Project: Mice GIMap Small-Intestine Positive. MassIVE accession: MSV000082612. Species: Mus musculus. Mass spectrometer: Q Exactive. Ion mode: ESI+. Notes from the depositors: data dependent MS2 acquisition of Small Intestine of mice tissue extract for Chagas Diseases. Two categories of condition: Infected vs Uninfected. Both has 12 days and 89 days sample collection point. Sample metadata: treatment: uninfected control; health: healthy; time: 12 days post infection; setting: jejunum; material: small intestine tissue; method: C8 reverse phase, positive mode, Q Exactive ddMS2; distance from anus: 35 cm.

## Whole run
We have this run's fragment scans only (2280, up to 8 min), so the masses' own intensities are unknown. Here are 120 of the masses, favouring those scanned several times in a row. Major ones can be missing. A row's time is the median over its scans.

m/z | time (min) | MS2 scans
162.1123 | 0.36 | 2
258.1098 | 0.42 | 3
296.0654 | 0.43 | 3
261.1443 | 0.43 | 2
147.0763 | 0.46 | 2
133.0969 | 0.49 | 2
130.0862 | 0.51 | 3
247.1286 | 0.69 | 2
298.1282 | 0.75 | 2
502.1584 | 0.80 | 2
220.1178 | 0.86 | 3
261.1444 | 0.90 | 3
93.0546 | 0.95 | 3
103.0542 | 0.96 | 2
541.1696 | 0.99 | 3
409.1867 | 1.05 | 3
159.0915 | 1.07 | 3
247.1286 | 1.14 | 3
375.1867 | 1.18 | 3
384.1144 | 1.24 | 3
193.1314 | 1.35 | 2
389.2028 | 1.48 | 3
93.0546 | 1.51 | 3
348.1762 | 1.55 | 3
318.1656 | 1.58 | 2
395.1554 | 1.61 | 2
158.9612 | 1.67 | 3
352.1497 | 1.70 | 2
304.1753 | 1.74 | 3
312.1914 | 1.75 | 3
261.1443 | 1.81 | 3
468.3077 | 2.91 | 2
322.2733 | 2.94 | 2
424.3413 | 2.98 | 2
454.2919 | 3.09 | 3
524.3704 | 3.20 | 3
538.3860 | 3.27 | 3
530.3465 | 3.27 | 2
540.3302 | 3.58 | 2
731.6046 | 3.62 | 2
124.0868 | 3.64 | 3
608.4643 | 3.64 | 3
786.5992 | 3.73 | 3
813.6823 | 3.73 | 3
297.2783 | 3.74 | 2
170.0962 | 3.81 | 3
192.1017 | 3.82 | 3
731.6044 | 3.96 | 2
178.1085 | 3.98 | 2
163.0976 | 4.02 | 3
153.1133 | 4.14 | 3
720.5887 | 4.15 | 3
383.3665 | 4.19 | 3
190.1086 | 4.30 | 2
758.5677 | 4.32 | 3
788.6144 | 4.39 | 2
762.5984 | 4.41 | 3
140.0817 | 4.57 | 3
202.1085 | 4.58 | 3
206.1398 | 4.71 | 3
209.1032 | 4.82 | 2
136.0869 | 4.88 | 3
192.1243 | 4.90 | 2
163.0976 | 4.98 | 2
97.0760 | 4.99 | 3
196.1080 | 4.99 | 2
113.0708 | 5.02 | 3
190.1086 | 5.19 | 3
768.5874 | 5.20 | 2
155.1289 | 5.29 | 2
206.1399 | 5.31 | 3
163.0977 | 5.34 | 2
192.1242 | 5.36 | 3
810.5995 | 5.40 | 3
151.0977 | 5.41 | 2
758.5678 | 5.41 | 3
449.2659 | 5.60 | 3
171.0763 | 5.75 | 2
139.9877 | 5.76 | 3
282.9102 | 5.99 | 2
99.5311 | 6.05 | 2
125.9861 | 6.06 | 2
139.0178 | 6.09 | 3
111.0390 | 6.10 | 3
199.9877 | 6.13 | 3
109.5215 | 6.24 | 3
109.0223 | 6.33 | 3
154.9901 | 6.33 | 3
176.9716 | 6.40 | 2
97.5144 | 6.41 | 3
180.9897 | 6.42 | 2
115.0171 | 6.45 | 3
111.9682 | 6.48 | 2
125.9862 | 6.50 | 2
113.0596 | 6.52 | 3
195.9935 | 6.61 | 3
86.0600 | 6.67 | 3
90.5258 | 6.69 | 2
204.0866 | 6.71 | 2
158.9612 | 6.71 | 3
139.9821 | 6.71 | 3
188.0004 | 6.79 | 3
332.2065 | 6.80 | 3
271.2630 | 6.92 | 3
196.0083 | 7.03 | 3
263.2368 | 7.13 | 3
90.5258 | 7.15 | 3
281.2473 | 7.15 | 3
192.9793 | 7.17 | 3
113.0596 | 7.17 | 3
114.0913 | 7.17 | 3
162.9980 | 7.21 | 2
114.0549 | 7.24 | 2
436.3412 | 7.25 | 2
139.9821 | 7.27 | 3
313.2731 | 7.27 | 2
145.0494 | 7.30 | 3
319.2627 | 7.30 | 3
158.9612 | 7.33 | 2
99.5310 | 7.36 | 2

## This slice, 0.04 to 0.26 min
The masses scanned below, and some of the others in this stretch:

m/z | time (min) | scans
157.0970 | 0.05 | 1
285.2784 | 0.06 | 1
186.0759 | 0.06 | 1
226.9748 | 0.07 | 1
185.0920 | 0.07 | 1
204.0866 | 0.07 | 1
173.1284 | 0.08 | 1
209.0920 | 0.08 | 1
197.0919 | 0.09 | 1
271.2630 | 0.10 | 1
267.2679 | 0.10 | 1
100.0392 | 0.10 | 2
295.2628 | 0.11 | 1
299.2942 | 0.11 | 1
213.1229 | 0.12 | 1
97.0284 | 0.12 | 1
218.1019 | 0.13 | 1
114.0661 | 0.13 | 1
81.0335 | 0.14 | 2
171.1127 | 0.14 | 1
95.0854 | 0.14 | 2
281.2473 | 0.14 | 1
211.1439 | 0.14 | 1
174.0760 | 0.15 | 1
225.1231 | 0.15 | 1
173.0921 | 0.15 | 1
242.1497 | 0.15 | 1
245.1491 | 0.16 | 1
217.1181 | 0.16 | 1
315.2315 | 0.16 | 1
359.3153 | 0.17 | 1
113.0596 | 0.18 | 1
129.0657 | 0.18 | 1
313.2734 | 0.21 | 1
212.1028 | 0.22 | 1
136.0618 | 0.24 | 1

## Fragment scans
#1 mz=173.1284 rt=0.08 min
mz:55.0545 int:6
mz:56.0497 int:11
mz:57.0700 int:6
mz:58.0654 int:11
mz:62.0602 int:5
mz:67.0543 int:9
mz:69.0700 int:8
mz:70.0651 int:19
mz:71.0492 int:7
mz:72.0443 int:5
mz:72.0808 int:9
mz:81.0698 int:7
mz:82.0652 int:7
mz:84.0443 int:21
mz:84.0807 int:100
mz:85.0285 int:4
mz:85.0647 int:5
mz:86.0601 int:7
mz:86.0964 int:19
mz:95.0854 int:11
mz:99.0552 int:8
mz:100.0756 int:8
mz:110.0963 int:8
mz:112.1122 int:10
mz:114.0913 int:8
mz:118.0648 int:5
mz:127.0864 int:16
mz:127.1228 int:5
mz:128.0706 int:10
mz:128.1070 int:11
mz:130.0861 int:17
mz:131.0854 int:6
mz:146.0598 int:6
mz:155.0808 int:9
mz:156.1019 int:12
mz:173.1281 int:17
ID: The ion is C8H17N2O2+.
Ranked candidates for C8H16N2O2 [M+H]+: CC(=O)C(=O)NCCCCCN (in silico), p=11%; CCC(=O)C(=O)NCCCCN (in silico), p=3%; 4,8-diaminooctane-2,3-dione, CC(=O)C(=O)C(N)CCCCN, p=3%; none of these, p=83%
Peak formulas, by exact mass: 55.0545 C4H7+; 56.0497 C3H6N+; 57.0700 C4H9+; 58.0654 C3H8N+; 62.0602 C2H8NO+; 67.0543 C5H7+; 69.0700 C5H9+; 70.0651 C4H8N+; 71.0492 C4H7O+; 72.0443 C3H6NO+; 72.0808 C4H10N+; 81.0698 C6H9+; 82.0652 C5H8N+; 84.0443 C4H6NO+; 84.0807 C5H10N+; 85.0285 C4H5O2+; 85.0647 C5H9O+; 86.0601 C4H8NO+; 86.0964 C5H12N+; 95.0854 C7H11+; 99.0552 C4H7N2O+; 100.0756 C5H10NO+; 110.0963 C7H12N+; 112.1122 C7H14N+; 114.0913 C6H12NO+; 127.0864 C6H11N2O+; 127.1228 C7H15N2+; 128.0706 C6H10NO2+; 128.1070 C7H14NO+; 130.0861 C6H12NO2+; 156.1019 C8H14NO2+; 173.1281 C8H17N2O2+ (precursor)

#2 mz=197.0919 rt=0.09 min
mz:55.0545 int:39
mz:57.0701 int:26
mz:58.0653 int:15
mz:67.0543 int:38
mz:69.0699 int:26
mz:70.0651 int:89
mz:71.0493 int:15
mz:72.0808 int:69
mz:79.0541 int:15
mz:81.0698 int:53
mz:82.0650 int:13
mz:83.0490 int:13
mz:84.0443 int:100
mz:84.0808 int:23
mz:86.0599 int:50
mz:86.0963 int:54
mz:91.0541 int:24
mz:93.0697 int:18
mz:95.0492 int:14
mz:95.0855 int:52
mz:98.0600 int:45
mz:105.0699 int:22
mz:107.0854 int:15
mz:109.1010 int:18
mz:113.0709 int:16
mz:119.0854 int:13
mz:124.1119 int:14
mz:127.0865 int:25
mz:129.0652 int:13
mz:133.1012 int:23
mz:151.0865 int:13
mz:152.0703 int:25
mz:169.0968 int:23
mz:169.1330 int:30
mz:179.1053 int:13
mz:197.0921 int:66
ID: The ion is C9H13N2O3+.
Peak formulas, by exact mass: 55.0545 C4H7+; 57.0701 C4H9+; 58.0653 C3H8N+; 67.0543 C5H7+; 69.0699 C5H9+; 70.0651 C4H8N+; 71.0493 C4H7O+; 72.0808 C4H10N+; 79.0541 C6H7+; 81.0698 C6H9+; 82.0650 C5H8N+; 83.0490 C5H7O+; 84.0443 C4H6NO+; 84.0808 C5H10N+; 86.0599 C4H8NO+; 91.0541 C7H7+; 93.0697 C7H9+; 95.0492 C6H7O+; 95.0855 C7H11+; 98.0600 C5H8NO+; 105.0699 C8H9+; 107.0854 C8H11+; 109.1010 C8H13+; 113.0709 C5H9N2O+; 127.0865 C6H11N2O+; 129.0652 C5H9N2O2+; 151.0865 C8H11N2O+; 152.0703 C8H10NO2+; 169.0968 C8H13N2O2+; 197.0921 C9H13N2O3+ (precursor)

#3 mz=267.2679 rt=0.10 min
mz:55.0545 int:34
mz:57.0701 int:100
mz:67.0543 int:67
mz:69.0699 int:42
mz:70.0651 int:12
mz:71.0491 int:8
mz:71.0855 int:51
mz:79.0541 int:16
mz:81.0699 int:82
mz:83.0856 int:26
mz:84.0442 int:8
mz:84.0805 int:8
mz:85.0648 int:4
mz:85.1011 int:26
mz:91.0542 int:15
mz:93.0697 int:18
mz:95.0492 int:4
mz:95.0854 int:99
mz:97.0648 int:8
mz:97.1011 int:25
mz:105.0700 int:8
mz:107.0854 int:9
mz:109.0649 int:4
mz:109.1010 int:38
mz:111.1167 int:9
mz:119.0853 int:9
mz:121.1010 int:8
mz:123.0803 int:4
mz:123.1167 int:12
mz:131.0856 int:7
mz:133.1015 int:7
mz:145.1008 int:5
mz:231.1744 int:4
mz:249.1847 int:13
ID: Putatively stearic acid (C18H36O2, [M+H-H2O]+): CCCCCCCCCCCCCCCCCC(=O)O Chain isomers are possible.
Peak formulas, by exact mass: 55.0545 C4H7+; 57.0701 C4H9+; 67.0543 C5H7+; 69.0699 C5H9+; 71.0491 C4H7O+; 71.0855 C5H11+; 79.0541 C6H7+; 81.0699 C6H9+; 83.0856 C6H11+; 85.0648 C5H9O+; 85.1011 C6H13+; 93.0697 C7H9+; 95.0854 C7H11+; 97.1011 C7H13+; 109.1010 C8H13+; 111.1167 C8H15+; 123.1167 C9H15+

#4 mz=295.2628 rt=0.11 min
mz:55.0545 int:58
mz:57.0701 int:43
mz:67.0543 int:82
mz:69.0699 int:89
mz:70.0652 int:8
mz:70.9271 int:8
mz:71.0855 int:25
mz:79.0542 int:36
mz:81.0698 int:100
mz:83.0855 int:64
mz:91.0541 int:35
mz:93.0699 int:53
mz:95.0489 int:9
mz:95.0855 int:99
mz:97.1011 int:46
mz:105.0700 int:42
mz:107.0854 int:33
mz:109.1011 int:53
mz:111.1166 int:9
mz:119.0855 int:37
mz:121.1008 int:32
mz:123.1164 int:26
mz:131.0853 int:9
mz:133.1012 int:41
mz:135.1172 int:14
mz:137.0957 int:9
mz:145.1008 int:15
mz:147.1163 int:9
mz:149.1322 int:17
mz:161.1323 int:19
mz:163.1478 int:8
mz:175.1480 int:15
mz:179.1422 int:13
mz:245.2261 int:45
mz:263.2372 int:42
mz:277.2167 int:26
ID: A weak lead: FA 18:1;O methyl ester, C19H36O3, [M+H-H2O]+.
Peak formulas, by exact mass: 55.0545 C4H7+; 57.0701 C4H9+; 67.0543 C5H7+; 69.0699 C5H9+; 71.0855 C5H11+; 79.0542 C6H7+; 81.0698 C6H9+; 83.0855 C6H11+; 91.0541 C7H7+; 93.0699 C7H9+; 95.0489 C6H7O+; 95.0855 C7H11+; 97.1011 C7H13+; 105.0700 C8H9+; 107.0854 C8H11+; 109.1011 C8H13+; 111.1166 C8H15+; 119.0855 C9H11+; 121.1008 C9H13+; 123.1164 C9H15+; 131.0853 C10H11+; 133.1012 C10H13+; 135.1172 C10H15+; 137.0957 C9H13O+; 145.1008 C11H13+; 147.1163 C11H15+; 149.1322 C11H17+; 161.1323 C12H17+; 163.1478 C12H19+; 179.1422 C12H19O+; 245.2261 C18H29+; 263.2372 C18H31O+

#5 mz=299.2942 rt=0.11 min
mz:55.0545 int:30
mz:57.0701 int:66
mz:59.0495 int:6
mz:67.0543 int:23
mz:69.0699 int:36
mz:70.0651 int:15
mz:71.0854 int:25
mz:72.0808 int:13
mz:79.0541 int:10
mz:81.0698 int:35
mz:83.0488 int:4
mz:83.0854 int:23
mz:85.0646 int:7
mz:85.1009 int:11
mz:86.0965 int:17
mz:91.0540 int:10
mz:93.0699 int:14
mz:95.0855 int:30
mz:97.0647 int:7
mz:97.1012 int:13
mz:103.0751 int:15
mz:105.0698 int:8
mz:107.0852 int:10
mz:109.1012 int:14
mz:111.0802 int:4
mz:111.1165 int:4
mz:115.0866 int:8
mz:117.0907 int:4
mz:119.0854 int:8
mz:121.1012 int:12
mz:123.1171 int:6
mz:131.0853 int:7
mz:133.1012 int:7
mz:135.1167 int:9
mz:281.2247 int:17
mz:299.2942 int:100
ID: Fragments with one fitting formula: 117.0907 C6H13O2+, 111.1165 C8H15+, 103.0751 C5H11O2+, 97.1012 C7H13+, 97.0647 C6H9O+, 95.0855 C7H11+, 93.0699 C7H9+, 91.0540 C7H7+, 86.0965 C5H12N+, 85.1009 C6H13+, 85.0646 C5H9O+, 83.0854 C6H11+, 83.0488 C5H7O+, 81.0698 C6H9+, 79.0541 C6H7+, 72.0808 C4H10N+, 71.0854 C5H11+, 70.0651 C4H8N+, 69.0699 C5H9+, 67.0543 C5H7+, 59.0495 C3H7O+, 57.0701 C4H9+, 55.0545 C4H7+.

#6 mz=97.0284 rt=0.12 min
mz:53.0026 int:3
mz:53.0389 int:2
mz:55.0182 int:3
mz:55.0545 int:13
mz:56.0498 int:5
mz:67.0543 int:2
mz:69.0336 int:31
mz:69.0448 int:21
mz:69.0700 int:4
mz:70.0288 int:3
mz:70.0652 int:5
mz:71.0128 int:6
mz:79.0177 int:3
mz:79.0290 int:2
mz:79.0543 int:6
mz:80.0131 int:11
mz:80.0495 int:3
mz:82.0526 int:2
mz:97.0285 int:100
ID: Neutral losses: CO to 69.0336. Fragments with one fitting formula: 79.0177 C5H3O+, 71.0128 C3H3O2+, 69.0336 C4H5O+, 55.0182 C3H3O+, 53.0389 C4H5+.

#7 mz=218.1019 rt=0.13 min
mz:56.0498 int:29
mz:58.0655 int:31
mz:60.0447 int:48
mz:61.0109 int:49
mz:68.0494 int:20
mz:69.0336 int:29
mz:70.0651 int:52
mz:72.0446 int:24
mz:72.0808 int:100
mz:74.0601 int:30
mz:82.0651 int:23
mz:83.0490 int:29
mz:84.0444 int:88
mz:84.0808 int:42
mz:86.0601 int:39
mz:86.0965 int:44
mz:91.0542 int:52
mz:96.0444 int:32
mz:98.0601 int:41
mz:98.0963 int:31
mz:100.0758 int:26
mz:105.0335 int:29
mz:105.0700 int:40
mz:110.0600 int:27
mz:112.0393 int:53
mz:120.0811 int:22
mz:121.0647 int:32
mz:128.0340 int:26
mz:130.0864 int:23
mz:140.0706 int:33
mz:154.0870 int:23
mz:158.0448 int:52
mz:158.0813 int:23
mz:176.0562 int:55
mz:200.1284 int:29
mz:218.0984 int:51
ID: Neutral losses: C3H6 to 176.0562, C5H8O4 to 86.0601, C6H10O4 to 72.0446, C6H10O5 to 56.0498. Fragments with one fitting formula: 158.0813 C7H12NO3+, 158.0448 C6H8NO4+, 140.0706 C7H10NO2+, 130.0864 C6H12NO2+, 128.0340 C5H6NO3+, 120.0811 C8H10N+, 112.0393 C5H6NO2+, 110.0600 C6H8NO+, 100.0758 C5H10NO+, 98.0963 C6H12N+, 98.0601 C5H8NO+, 96.0444 C5H6NO+, 86.0965 C5H12N+, 86.0601 C4H8NO+, 84.0808 C5H10N+, 84.0444 C4H6NO+, 83.0490 C5H7O+, 82.0651 C5H8N+, 74.0601 C3H8NO+, 72.0808 C4H10N+, 72.0446 C3H6NO+, 70.0651 C4H8N+, 69.0336 C4H5O+, 68.0494 C4H6N+, 60.0447 C2H6NO+, 58.0655 C3H8N+, 56.0498 C3H6N+.

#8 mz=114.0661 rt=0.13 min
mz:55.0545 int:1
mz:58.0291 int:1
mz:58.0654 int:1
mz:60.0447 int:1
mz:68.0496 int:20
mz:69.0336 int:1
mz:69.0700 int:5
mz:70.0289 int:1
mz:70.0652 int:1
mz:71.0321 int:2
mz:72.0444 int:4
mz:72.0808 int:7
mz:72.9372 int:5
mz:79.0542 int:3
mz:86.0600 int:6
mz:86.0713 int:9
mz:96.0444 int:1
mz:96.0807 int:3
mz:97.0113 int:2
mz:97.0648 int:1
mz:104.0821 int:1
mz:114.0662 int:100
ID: The ion is C4H8N3O+.

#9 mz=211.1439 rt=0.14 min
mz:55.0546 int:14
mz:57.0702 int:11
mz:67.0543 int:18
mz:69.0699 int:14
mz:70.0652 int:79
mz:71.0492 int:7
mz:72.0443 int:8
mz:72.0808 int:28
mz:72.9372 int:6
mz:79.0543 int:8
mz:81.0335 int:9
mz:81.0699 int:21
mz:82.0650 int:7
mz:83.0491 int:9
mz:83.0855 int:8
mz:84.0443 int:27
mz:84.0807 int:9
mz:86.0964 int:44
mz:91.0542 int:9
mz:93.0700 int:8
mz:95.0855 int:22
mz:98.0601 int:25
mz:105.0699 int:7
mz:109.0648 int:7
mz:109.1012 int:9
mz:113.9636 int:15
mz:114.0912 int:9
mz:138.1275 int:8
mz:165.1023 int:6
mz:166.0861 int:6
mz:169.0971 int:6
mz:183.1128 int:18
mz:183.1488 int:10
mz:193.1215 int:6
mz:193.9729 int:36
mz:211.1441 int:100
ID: [M+H]+ of C11H18N2O2; probably Cyclo(proline-leucine), CC(C)CC1NC(=O)C2CCCN2C1=O or a near isomer. Likely class: Carboxylic acids and derivatives.
Ranked candidates for C11H18N2O2 [M+H]+: Cyclo(proline-leucine), CC(C)CC1NC(=O)C2CCCN2C1=O, p=35%; none of these, p=65%
Peak formulas, by exact mass: 55.0546 C4H7+; 57.0702 C4H9+; 67.0543 C5H7+; 69.0699 C5H9+; 70.0652 C4H8N+; 71.0492 C4H7O+; 72.0443 C3H6NO+; 72.0808 C4H10N+; 79.0543 C6H7+; 81.0335 C5H5O+; 81.0699 C6H9+; 82.0650 C5H8N+; 83.0491 C5H7O+; 83.0855 C6H11+; 84.0443 C4H6NO+; 84.0807 C5H10N+; 86.0964 C5H12N+; 91.0542 C7H7+; 93.0700 C7H9+; 95.0855 C7H11+; 98.0601 C5H8NO+; 105.0699 C8H9+; 109.0648 C7H9O+; 109.1012 C8H13+; 114.0912 C6H12NO+; 138.1275 C9H16N+; 165.1023 C9H13N2O+; 166.0861 C9H12NO2+; 169.0971 C8H13N2O2+; 183.1128 C9H15N2O2+; 183.1488 C10H19N2O+; 211.1441 C11H19N2O2+ (precursor)

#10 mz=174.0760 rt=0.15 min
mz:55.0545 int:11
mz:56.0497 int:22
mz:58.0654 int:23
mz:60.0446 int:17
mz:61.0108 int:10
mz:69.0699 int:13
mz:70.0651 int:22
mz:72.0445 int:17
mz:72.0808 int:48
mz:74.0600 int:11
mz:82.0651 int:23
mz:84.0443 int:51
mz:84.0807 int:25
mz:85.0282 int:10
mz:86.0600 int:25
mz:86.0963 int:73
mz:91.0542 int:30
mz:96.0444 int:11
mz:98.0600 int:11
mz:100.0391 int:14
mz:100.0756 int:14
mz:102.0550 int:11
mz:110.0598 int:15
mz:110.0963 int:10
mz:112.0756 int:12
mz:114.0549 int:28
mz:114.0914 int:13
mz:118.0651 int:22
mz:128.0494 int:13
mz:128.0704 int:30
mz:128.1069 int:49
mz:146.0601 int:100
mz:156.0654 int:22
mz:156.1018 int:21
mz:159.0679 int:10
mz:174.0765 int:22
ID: The ion is C7H12NO4+.
Peak formulas, by exact mass: 55.0545 C4H7+; 56.0497 C3H6N+; 58.0654 C3H8N+; 60.0446 C2H6NO+; 69.0699 C5H9+; 70.0651 C4H8N+; 72.0445 C3H6NO+; 72.0808 C4H10N+; 74.0600 C3H8NO+; 82.0651 C5H8N+; 84.0443 C4H6NO+; 84.0807 C5H10N+; 85.0282 C4H5O2+; 86.0600 C4H8NO+; 86.0963 C5H12N+; 96.0444 C5H6NO+; 98.0600 C5H8NO+; 100.0391 C4H6NO2+; 100.0756 C5H10NO+; 102.0550 C4H8NO2+; 110.0598 C6H8NO+; 112.0756 C6H10NO+; 114.0549 C5H8NO2+; 128.0704 C6H10NO2+; 156.0654 C7H10NO3+; 174.0765 C7H12NO4+ (precursor)

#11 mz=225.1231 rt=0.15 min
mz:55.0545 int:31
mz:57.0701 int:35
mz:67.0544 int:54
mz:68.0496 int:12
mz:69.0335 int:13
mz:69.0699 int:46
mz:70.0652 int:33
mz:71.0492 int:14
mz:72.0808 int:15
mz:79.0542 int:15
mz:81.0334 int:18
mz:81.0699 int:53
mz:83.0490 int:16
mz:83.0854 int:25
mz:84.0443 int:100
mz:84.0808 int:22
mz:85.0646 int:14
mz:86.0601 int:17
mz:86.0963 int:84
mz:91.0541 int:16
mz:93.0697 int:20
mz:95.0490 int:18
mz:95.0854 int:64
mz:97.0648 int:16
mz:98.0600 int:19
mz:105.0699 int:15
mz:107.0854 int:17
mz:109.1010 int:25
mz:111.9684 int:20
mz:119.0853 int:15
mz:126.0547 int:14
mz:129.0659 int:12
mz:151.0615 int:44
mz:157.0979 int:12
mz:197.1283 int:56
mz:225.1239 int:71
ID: Best ion formula, uncertain: C11H17N2O3+.
Ranked candidates for C11H16N2O3 [M+H]+: Butalbital, C=CCC1(CC(C)C)C(=O)NC(=O)NC1=O, p=28%; Talbutal, C=CCC1(C(C)CC)C(=O)NC(=O)NC1=O, p=12%; Vinbarbital, CCC=C(C)C1(CC)C(=O)NC(=O)NC1=O, p=6%; Enallylpropymal, C=CCC1(C(C)C)C(=O)NC(=O)N(C)C1=O, p=5%; 5-heptan-2-ylidene-1,3-diazinane-2,4,6-trione, CCCCCC(C)=C1C(=O)NC(=O)NC1=O, p=4%; none of these, p=45%
Peak formulas, by exact mass: 55.0545 C4H7+; 57.0701 C4H9+; 67.0544 C5H7+; 68.0496 C4H6N+; 69.0335 C4H5O+; 69.0699 C5H9+; 70.0652 C4H8N+; 71.0492 C4H7O+; 72.0808 C4H10N+; 79.0542 C6H7+; 81.0334 C5H5O+; 81.0699 C6H9+; 83.0490 C5H7O+; 83.0854 C6H11+; 84.0443 C4H6NO+; 84.0808 C5H10N+; 85.0646 C5H9O+; 86.0601 C4H8NO+; 86.0963 C5H12N+; 91.0541 C7H7+; 93.0697 C7H9+; 95.0490 C6H7O+; 95.0854 C7H11+; 97.0648 C6H9O+; 98.0600 C5H8NO+; 105.0699 C8H9+; 107.0854 C8H11+; 109.1010 C8H13+; 119.0853 C9H11+; 126.0547 C6H8NO2+; 129.0659 C5H9N2O2+; 157.0979 C7H13N2O2+; 197.1283 C10H17N2O2+; 225.1239 C11H17N2O3+ (precursor)

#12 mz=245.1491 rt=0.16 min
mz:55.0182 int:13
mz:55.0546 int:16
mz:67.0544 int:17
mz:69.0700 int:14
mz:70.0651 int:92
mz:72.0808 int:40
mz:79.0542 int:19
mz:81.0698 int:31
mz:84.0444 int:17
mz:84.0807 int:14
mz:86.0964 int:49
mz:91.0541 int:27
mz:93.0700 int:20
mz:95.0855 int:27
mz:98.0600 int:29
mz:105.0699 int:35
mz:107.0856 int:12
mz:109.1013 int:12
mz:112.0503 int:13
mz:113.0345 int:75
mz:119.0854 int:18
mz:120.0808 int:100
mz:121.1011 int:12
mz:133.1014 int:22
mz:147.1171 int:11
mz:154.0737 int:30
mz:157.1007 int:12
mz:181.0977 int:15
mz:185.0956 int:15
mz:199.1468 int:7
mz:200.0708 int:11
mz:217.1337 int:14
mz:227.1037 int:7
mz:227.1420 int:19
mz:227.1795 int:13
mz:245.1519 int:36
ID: The ion is C11H21N2O4+. A better scan would help confirm this.
Peak formulas, by exact mass: 55.0182 C3H3O+; 55.0546 C4H7+; 67.0544 C5H7+; 69.0700 C5H9+; 70.0651 C4H8N+; 72.0808 C4H10N+; 79.0542 C6H7+; 81.0698 C6H9+; 84.0444 C4H6NO+; 84.0807 C5H10N+; 86.0964 C5H12N+; 91.0541 C7H7+; 93.0700 C7H9+; 95.0855 C7H11+; 98.0600 C5H8NO+; 105.0699 C8H9+; 107.0856 C8H11+; 109.1013 C8H13+; 113.0345 C4H5N2O2+; 119.0854 C9H11+; 120.0808 C8H10N+; 121.1011 C9H13+; 133.1014 C10H13+; 154.0737 C7H10N2O2+•; 181.0977 C9H13N2O2+; 245.1519 C11H21N2O4+ (precursor)

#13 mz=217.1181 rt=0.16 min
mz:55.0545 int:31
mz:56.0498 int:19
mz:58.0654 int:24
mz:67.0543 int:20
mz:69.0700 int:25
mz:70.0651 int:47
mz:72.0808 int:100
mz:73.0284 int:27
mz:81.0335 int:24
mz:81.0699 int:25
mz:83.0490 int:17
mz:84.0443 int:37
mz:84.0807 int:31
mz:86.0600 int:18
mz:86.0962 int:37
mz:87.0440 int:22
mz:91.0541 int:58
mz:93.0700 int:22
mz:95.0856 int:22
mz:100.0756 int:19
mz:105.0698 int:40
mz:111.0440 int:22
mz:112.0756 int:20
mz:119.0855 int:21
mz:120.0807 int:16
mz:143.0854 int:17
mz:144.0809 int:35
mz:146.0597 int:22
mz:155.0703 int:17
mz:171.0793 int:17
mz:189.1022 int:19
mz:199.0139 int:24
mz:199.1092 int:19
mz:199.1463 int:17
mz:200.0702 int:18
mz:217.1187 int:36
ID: The ion is C9H17N2O4+.
Peak formulas, by exact mass: 55.0545 C4H7+; 56.0498 C3H6N+; 58.0654 C3H8N+; 67.0543 C5H7+; 69.0700 C5H9+; 70.0651 C4H8N+; 72.0808 C4H10N+; 73.0284 C3H5O2+; 81.0335 C5H5O+; 81.0699 C6H9+; 83.0490 C5H7O+; 84.0443 C4H6NO+; 84.0807 C5H10N+; 86.0600 C4H8NO+; 86.0962 C5H12N+; 87.0440 C4H7O2+; 91.0541 C7H7+; 93.0700 C7H9+; 95.0856 C7H11+; 100.0756 C5H10NO+; 105.0698 C8H9+; 111.0440 C6H7O2+; 112.0756 C6H10NO+; 120.0807 C8H10N+; 146.0597 C9H8NO+; 155.0703 C8H11O3+; 217.1187 C9H17N2O4+ (precursor)

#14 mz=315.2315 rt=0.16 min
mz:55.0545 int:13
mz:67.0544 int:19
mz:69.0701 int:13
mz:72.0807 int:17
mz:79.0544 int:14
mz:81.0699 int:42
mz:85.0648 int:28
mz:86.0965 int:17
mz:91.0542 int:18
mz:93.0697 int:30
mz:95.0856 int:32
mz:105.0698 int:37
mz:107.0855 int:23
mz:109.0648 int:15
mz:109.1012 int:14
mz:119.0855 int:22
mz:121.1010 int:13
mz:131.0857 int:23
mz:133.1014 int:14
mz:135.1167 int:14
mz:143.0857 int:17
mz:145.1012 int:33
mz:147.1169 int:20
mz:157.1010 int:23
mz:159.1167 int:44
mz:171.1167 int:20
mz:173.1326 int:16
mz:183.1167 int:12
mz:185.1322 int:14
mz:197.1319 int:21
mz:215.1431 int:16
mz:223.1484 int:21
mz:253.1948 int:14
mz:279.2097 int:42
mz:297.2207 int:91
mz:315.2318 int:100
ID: Neutral losses: H2O to 297.2207, 2 H2O to 279.2097. Fragments with one fitting formula: 173.1326 C13H17+, 171.1167 C13H15+, 159.1167 C12H15+, 157.1010 C12H13+, 147.1169 C11H15+, 145.1012 C11H13+, 143.0857 C11H11+, 135.1167 C10H15+, 133.1014 C10H13+, 131.0857 C10H11+, 121.1010 C9H13+, 119.0855 C9H11+, 109.1012 C8H13+, 109.0648 C7H9O+, 107.0855 C8H11+, 105.0698 C8H9+, 95.0856 C7H11+, 93.0697 C7H9+, 91.0542 C7H7+, 86.0965 C5H12N+, 85.0648 C5H9O+, 81.0699 C6H9+, 79.0544 C6H7+, 72.0807 C4H10N+, 69.0701 C5H9+, 67.0544 C5H7+, 55.0545 C4H7+.

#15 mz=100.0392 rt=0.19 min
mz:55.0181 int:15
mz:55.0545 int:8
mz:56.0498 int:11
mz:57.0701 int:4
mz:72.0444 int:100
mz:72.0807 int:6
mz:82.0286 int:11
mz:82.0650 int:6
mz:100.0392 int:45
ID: [M+H]+ of C4H5NO2; best candidate, uncertain: Succinimide, O=C1CCC(=O)N1.
Ranked candidates for C4H5NO2 [M+H]+: Succinimide, O=C1CCC(=O)N1, p=56%; 5-iminooxolan-2-one, N=C1CCC(=O)O1, p=12%; none of these, p=32%
Peak formulas, by exact mass: 55.0181 C3H3O+; 56.0498 C3H6N+; 72.0444 C3H6NO+; 82.0286 C4H4NO+; 100.0392 C4H6NO2+ (precursor)

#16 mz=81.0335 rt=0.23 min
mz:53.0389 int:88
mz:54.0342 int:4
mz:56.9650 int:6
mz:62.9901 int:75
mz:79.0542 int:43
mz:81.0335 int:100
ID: Best ion formula, uncertain: C5H5O+. May be an in-source fragment.

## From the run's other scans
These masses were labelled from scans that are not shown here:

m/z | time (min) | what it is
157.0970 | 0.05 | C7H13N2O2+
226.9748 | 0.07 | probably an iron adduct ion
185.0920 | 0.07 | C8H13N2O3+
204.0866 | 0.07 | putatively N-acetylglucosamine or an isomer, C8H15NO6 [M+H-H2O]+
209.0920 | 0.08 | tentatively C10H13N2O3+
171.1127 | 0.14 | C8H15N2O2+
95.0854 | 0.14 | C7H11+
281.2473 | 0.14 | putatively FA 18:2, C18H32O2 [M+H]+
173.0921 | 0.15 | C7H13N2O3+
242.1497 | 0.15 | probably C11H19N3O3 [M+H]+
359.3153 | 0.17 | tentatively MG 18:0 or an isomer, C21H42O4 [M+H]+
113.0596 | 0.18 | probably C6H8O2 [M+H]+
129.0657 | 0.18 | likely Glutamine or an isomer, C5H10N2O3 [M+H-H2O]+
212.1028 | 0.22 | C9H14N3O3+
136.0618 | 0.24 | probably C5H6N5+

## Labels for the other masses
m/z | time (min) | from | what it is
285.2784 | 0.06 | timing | probably [M+H]+ of the molecule that gives 267.2679 (putatively stearic acid or an isomer)
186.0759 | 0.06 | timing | probably [M+H-2H2O]+ of the molecule that gives 204.0866 (putatively N-acetylglucosamine or an isomer)
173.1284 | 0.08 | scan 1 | C8H17N2O2+
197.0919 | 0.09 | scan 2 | C9H13N2O3+
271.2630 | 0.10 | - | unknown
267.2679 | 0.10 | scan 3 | putatively stearic acid or an isomer, C18H36O2 [M+H-H2O]+
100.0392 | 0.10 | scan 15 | tentatively Succinimide, C4H5NO2 [M+H]+
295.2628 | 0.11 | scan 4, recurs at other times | tentatively FA 18:1;O methyl ester, C19H36O3 [M+H-H2O]+ (perhaps background, or a peak's tail)
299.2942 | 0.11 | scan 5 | unknown
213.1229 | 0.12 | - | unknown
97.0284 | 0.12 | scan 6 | unknown
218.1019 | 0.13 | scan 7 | unknown
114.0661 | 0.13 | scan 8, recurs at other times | probably C4H8N3O+ (perhaps background, or a peak's tail)
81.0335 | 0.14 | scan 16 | tentatively C5H5O+
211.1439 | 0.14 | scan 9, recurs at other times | likely Cyclo(proline-leucine) or an isomer, C11H18N2O2 [M+H]+ (perhaps background, or a peak's tail)
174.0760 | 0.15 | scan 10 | C7H12NO4+
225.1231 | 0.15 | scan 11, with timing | probably [M+H-NH3]+ of the molecule that gives 242.1497 (C11H19N3O3)
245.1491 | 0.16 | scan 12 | probably C11H21N2O4+
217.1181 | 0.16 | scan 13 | C9H17N2O4+
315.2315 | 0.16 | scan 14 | unknown
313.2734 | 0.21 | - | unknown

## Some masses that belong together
- At 0.07 min, 2 masses probably come from one molecule, putatively N-acetylglucosamine or an isomer (C8H15NO6): 204.0866 [M+H-H2O]+ and 186.0759 [M+H-2H2O]+.
- At 0.10 min, 2 masses probably come from one molecule, putatively stearic acid or an isomer (C18H36O2): 267.2679 [M+H-H2O]+ and 285.2784 [M+H]+.
- At 0.15 min, 2 masses probably come from one molecule, C11H19N3O3: 242.1497 [M+H]+ and 225.1231 [M+H-NH3]+.